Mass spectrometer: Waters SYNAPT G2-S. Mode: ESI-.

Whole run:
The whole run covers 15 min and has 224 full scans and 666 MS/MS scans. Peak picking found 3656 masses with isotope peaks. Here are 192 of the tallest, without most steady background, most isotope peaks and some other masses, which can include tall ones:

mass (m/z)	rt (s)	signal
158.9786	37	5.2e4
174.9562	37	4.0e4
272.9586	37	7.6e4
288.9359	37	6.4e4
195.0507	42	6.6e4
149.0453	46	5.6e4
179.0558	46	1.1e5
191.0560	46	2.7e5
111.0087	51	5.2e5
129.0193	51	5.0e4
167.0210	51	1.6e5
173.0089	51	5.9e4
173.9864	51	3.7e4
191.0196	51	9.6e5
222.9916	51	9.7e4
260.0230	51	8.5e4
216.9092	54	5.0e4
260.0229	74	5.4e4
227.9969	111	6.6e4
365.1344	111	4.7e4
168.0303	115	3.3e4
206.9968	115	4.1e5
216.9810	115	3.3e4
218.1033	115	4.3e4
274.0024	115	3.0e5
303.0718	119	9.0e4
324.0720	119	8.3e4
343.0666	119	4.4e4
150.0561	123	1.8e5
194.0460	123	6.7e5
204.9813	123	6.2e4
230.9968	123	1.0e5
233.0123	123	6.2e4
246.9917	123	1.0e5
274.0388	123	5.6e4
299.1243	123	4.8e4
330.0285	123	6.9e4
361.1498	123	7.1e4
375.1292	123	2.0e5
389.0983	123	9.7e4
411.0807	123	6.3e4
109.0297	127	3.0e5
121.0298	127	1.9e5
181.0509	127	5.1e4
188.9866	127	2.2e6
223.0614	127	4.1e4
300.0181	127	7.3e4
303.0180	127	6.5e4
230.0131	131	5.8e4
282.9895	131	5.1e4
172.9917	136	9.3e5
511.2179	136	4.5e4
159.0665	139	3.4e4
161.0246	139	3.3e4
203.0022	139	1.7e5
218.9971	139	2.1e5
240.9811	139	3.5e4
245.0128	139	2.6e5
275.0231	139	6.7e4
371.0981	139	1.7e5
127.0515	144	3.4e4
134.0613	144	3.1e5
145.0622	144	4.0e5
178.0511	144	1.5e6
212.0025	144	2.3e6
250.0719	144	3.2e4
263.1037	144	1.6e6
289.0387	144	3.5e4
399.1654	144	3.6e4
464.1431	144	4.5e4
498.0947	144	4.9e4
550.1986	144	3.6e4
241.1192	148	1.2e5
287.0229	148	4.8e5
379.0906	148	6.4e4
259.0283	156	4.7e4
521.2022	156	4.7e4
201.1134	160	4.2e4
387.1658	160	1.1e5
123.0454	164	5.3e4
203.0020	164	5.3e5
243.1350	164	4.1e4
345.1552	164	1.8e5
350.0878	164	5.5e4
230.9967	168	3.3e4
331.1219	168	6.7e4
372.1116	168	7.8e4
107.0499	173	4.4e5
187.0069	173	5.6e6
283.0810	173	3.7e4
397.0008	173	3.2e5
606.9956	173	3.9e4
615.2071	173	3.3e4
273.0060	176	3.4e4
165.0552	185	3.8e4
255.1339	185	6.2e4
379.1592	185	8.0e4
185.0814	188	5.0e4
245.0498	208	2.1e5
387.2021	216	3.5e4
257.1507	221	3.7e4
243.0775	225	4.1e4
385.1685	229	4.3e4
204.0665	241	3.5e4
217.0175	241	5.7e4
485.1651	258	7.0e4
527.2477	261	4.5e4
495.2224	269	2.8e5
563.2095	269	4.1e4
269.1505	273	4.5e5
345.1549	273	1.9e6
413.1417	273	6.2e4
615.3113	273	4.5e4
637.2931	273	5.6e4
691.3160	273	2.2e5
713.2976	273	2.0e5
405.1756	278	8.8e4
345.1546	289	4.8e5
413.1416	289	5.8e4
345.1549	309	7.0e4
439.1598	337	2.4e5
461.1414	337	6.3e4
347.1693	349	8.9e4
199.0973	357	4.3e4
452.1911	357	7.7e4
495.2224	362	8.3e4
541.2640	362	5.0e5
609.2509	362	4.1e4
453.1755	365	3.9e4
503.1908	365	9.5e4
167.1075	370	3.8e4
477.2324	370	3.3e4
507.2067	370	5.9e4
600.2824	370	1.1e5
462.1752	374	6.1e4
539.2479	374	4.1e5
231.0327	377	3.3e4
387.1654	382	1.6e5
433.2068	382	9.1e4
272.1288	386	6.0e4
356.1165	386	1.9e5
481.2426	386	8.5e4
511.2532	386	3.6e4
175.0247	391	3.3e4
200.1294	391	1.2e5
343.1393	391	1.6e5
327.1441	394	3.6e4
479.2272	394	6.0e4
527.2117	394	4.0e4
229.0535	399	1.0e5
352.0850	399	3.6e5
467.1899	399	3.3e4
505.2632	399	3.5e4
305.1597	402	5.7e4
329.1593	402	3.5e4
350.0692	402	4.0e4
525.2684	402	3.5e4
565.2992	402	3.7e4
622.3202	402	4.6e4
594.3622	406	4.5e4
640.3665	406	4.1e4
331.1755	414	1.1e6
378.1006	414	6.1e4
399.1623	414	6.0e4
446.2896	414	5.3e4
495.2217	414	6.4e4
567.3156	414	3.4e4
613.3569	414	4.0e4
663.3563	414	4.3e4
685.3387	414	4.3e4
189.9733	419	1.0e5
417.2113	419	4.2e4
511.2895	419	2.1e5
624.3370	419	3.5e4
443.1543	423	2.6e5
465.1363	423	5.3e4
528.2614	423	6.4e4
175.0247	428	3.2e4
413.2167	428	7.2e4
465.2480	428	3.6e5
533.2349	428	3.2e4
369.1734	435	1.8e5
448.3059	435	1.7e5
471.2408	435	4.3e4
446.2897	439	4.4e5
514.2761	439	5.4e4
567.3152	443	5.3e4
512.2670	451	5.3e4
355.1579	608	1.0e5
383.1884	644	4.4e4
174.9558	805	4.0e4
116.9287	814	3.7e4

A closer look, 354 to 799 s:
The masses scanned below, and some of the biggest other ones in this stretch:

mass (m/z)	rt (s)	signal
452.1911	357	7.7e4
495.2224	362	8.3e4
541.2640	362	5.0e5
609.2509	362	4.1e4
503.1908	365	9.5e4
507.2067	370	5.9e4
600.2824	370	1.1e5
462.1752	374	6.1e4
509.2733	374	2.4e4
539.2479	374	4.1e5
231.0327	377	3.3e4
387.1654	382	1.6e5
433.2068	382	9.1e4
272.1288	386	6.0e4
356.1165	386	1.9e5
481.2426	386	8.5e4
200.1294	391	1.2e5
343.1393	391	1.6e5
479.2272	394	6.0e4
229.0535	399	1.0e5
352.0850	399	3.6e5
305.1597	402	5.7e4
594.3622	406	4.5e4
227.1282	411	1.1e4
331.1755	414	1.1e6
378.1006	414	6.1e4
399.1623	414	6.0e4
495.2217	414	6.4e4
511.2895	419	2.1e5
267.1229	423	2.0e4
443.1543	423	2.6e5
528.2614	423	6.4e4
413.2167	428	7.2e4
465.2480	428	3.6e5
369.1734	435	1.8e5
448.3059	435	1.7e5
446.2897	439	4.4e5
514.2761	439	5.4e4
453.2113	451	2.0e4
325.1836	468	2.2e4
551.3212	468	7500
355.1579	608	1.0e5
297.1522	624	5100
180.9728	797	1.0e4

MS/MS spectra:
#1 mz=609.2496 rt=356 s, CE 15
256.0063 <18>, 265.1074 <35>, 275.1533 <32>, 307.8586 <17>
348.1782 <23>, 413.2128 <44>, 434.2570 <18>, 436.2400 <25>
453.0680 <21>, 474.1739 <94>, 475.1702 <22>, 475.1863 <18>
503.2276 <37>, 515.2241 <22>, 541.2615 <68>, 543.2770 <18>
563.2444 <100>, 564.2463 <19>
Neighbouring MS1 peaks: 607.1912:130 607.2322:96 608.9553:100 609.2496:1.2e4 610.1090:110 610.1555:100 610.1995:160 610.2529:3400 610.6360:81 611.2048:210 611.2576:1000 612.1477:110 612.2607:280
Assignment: Mass differences fit CH2O2 to 563.2444. Ion formula probably C28H42NaO13-. This ion alone may not settle the call.

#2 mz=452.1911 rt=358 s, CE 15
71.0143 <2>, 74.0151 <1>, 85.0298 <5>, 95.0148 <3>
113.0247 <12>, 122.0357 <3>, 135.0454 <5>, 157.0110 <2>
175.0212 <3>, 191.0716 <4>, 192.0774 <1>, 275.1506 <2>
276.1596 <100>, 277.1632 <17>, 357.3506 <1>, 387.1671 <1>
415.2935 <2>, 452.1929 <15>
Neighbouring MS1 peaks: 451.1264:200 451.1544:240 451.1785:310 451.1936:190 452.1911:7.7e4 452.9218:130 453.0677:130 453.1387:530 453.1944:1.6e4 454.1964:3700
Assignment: Mass differences fit C6H8O6 to 276.1596. C22H30NO9-; most likely C22H31NO9 as [M-H]-. No structure assigned.
Ranked candidates for C22H31NO9 [M-H]-: O=C(O)C1OC(Oc2cc(CCCCC(=O)N3CCCCC3)ccc2O)C(O)C(O)C1O (in silico) (7%) | O=C(O)C1OC(Oc2ccc(CCCCC(=O)N3CCCCC3)cc2O)C(O)C(O)C1O (in silico) (7%) | none of these (86%)

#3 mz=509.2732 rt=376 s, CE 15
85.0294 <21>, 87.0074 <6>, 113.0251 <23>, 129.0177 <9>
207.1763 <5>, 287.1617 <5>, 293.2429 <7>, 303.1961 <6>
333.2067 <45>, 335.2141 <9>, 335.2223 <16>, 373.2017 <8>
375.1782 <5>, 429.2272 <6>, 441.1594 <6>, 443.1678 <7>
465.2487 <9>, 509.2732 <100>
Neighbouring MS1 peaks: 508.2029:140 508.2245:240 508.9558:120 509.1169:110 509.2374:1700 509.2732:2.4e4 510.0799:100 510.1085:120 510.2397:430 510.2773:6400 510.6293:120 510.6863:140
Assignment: Ion formula probably C27H41O9-. A better scan would help confirm this.
Ranked candidates for C27H42O9 [M-H]-: CC12CCC(O)CC1CCC1C2CCC2(C)C(C(=O)COC3OC(C(=O)O)C(O)C(O)C3O)CCC12 (16%) | none of these (84%)

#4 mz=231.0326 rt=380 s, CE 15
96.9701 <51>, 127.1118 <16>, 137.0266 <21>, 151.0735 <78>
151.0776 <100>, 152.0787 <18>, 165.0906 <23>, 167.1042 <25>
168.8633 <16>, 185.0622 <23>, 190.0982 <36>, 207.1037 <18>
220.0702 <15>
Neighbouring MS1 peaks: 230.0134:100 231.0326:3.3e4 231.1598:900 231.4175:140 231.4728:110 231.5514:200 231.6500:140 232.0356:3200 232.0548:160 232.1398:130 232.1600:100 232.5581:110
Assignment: Ion formula probably C9H11O5S-. This ion alone may not settle the call. Some main peaks are unassigned, so the spectrum may be mixed.

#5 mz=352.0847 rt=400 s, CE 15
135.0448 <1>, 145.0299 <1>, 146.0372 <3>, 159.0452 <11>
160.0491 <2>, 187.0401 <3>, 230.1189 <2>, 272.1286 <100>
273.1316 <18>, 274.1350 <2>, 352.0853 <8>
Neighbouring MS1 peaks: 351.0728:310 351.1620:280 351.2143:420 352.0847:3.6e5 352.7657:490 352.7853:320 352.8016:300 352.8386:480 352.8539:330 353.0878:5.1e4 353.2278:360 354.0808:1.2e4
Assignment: C16H18NO6S-; most likely C16H19NO6S as [M-H]-. No structure assigned.

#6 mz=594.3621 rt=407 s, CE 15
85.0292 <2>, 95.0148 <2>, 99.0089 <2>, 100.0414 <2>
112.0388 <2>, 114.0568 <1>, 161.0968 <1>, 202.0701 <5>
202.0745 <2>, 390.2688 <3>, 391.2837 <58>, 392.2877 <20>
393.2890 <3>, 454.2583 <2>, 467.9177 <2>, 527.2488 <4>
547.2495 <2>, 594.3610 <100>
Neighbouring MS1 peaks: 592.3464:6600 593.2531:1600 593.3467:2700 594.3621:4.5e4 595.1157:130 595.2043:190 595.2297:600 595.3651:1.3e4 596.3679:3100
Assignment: Mass differences fit C8H13NO5 to 391.2837. C32H52NO9-; most likely C32H53NO9 as [M-H]-. No structure assigned.
Ranked candidates for C32H53NO9 [M-H]-: CC(=O)NC1C(OC2CCC3(C)C(CCC4C3CC(O)C3(C)C(C(C)CCC(=O)O)CCC43)C2)OC(CO)C(O)C1O (16%) | CC(=O)NC1C(OC2CC3C4CCC(C(C)CCC(=O)O)C4(C)CCC3C3(C)CCC(O)CC23)OC(CO)C(O)C1O (12%) | CC(=O)NC1C(OC2CCC3(C)C(C2)CC(O)C2C3CCC3(C)C(C(C)CCC(=O)O)CCC23)OC(CO)C(O)C1O (9%) | CC(=O)NC1C(OC2CC3CC(O)CCC3(C)C3CCC4(C)C(C(C)CCC(=O)O)CCC4C23)OC(CO)C(O)C1O (9%) | none of these (54%)

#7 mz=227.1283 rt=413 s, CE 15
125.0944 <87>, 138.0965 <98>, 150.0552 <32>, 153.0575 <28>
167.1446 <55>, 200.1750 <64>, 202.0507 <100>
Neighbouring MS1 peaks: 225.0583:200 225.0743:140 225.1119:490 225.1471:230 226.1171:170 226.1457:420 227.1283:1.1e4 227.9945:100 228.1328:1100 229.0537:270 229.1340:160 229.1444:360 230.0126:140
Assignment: The ion is C12H19O4-. A better scan would help confirm this. Some main peaks are unassigned, so the spectrum may be mixed.

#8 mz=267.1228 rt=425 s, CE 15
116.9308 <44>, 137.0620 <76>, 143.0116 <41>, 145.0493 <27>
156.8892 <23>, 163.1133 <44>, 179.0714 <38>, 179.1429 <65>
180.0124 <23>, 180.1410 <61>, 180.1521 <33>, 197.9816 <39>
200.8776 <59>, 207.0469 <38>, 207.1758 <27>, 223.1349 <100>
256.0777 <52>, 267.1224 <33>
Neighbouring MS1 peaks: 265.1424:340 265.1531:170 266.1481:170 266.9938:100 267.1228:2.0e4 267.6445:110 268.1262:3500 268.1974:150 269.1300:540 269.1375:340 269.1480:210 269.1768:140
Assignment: Mass differences fit CO2 to 223.1349. C14H19O5-; most likely C14H20O5 as [M-H]-. No structure assigned. Some main peaks are unassigned, so the spectrum may be mixed.

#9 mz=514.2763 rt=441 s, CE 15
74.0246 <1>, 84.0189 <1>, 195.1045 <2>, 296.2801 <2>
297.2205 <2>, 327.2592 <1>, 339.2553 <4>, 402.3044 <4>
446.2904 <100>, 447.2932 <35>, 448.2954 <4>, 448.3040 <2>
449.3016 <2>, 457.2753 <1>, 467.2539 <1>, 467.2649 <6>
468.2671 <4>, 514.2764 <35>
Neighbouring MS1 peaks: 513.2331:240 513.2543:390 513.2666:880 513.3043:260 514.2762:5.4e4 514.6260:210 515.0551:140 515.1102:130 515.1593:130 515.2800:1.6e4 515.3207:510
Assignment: C27H41NNaO7-; most likely C26H41NO5 as [M-H+HCOONa]-. No structure assigned. This ion alone may not settle the call.

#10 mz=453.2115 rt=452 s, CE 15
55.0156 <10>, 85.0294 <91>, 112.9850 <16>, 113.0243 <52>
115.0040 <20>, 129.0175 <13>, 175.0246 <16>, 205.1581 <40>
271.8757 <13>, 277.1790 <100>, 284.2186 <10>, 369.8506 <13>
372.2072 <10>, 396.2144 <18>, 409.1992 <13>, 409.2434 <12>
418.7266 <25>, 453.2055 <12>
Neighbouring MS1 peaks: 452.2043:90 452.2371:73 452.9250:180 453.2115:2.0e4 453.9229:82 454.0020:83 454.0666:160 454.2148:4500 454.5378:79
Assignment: Mass differences fit C6H8O6 to 277.1790. Ion formula probably C23H33O9-.

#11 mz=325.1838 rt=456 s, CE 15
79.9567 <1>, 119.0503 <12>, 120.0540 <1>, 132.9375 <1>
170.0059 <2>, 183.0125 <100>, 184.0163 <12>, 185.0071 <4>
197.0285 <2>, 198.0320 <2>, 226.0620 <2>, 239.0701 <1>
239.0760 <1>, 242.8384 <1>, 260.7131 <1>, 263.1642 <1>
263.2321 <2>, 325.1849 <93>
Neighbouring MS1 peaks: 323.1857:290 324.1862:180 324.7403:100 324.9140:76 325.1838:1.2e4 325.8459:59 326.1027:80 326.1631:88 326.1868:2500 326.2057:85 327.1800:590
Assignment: C18H29O3S-; most likely C18H30O3S as [M-H]-. No structure assigned.
Ranked candidates for C18H30O3S [M-H]-: 4-dodecan-6-ylbenzenesulfonic acid, CCCCCCC(CCCCC)c1ccc(S(=O)(=O)O)cc1 (24%) | 4-dodecan-3-ylbenzenesulfonic acid, CCCCCCCCCC(CC)c1ccc(S(=O)(=O)O)cc1 (13%) | 4-dodecan-5-ylbenzenesulfonic acid, CCCCCCCC(CCCC)c1ccc(S(=O)(=O)O)cc1 (11%) | Dodecylbenzenesulfonic acid, CCCCCCCCCCCCc1ccc(S(=O)(=O)O)cc1 (5%) | 4-dodecan-4-ylbenzenesulfonic acid, CCCCCCCCC(CCC)c1ccc(S(=O)(=O)O)cc1 (4%) | none of these (43%)

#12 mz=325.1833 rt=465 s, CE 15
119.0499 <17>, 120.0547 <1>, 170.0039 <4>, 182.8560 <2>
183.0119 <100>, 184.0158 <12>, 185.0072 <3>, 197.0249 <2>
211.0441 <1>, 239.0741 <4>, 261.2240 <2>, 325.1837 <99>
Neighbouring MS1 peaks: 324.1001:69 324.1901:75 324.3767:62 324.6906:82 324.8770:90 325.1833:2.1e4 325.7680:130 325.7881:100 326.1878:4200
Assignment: C18H29O3S-; most likely C18H30O3S as [M-H]-. No structure assigned. Likely class: Benzene and substituted derivatives.
Ranked candidates for C18H30O3S [M-H]-: 4-dodecan-6-ylbenzenesulfonic acid, CCCCCCC(CCCCC)c1ccc(S(=O)(=O)O)cc1 (24%) | 4-dodecan-3-ylbenzenesulfonic acid, CCCCCCCCCC(CC)c1ccc(S(=O)(=O)O)cc1 (13%) | 4-dodecan-5-ylbenzenesulfonic acid, CCCCCCCC(CCCC)c1ccc(S(=O)(=O)O)cc1 (11%) | Dodecylbenzenesulfonic acid, CCCCCCCCCCCCc1ccc(S(=O)(=O)O)cc1 (5%) | 4-dodecan-4-ylbenzenesulfonic acid, CCCCCCCCC(CCC)c1ccc(S(=O)(=O)O)cc1 (4%) | none of these (43%)

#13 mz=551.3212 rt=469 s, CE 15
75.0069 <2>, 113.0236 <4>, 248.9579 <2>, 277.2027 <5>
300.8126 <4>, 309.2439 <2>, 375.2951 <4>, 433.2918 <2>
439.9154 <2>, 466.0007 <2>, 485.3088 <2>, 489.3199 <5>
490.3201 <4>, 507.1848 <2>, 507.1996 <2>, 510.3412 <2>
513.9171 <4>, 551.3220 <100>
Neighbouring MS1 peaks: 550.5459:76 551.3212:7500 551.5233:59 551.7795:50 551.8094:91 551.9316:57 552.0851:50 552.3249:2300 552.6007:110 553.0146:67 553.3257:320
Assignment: Ion formula probably C30H47O9-.

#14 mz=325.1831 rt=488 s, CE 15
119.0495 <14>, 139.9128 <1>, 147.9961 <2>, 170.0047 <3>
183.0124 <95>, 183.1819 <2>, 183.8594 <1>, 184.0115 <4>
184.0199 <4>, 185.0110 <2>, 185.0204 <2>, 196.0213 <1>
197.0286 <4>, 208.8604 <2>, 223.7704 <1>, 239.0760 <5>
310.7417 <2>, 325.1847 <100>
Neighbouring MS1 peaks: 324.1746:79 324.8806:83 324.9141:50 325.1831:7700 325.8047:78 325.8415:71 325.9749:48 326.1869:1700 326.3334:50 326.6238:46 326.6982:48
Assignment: C18H29O3S-; most likely C18H30O3S as [M-H]-. No structure assigned.
Ranked candidates for C18H30O3S [M-H]-: 4-dodecan-6-ylbenzenesulfonic acid, CCCCCCC(CCCCC)c1ccc(S(=O)(=O)O)cc1 (24%) | 4-dodecan-3-ylbenzenesulfonic acid, CCCCCCCCCC(CC)c1ccc(S(=O)(=O)O)cc1 (13%) | 4-dodecan-5-ylbenzenesulfonic acid, CCCCCCCC(CCCC)c1ccc(S(=O)(=O)O)cc1 (11%) | Dodecylbenzenesulfonic acid, CCCCCCCCCCCCc1ccc(S(=O)(=O)O)cc1 (5%) | 4-dodecan-4-ylbenzenesulfonic acid, CCCCCCCCC(CCC)c1ccc(S(=O)(=O)O)cc1 (4%) | none of these (43%)

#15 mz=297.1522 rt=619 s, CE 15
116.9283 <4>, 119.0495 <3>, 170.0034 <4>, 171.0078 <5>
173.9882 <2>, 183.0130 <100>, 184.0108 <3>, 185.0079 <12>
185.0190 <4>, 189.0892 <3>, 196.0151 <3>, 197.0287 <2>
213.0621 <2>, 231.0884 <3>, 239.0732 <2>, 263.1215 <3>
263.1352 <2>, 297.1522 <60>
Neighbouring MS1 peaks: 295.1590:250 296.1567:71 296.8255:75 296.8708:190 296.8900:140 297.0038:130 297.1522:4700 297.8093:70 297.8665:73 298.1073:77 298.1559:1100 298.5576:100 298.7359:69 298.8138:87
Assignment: C16H25O3S-; most likely C16H26O3S as [M-H]-. No structure assigned.

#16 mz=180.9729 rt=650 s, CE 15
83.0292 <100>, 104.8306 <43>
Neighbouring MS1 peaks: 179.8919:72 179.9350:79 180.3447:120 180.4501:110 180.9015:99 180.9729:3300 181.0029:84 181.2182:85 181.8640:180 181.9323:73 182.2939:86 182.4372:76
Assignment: Reads as inorganic or metal-containing ion. A better scan would help confirm this.

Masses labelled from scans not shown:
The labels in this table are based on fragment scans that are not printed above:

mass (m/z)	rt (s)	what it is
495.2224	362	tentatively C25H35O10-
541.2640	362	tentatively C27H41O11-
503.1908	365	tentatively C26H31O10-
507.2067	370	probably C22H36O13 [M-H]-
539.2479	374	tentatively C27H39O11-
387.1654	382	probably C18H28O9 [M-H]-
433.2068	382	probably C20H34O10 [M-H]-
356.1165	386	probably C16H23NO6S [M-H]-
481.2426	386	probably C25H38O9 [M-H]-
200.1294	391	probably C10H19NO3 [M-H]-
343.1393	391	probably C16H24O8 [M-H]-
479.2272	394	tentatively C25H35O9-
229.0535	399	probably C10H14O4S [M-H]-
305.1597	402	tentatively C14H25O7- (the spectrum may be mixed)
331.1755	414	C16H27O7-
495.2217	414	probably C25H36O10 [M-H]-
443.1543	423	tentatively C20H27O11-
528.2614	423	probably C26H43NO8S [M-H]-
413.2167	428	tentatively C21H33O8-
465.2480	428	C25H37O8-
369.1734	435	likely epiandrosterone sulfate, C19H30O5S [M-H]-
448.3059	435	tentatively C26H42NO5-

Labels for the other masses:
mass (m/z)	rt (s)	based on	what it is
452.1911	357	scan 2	probably C22H31NO9 [M-H]-
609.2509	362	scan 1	tentatively C28H42NaO13-
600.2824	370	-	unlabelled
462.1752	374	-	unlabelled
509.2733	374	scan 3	tentatively C27H41O9-
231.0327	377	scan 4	tentatively C9H11O5S- (the spectrum may be mixed)
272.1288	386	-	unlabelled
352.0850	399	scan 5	probably C16H19NO6S [M-H]-
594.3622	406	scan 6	probably C32H53NO9 [M-H]-
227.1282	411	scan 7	probably C12H19O4- (the spectrum may be mixed)
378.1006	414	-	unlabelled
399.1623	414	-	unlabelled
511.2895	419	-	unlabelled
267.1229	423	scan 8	probably C14H20O5 [M-H]- (the spectrum may be mixed)
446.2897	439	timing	probably [M-H]- of the molecule that gives 514.2761 (C26H41NO5)
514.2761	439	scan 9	probably C26H41NO5 [M-H+HCOONa]-
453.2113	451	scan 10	tentatively C23H33O9-
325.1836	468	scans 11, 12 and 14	probably C18H30O3S [M-H]-
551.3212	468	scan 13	tentatively C30H47O9-
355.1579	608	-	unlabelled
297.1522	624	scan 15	probably C16H26O3S [M-H]-
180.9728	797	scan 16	probably an inorganic or metal-containing ion

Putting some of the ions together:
- At 439 s, 2 masses probably come from one molecule, C26H41NO5: 514.2761 [M-H+HCOONa]- and 446.2897 [M-H]-.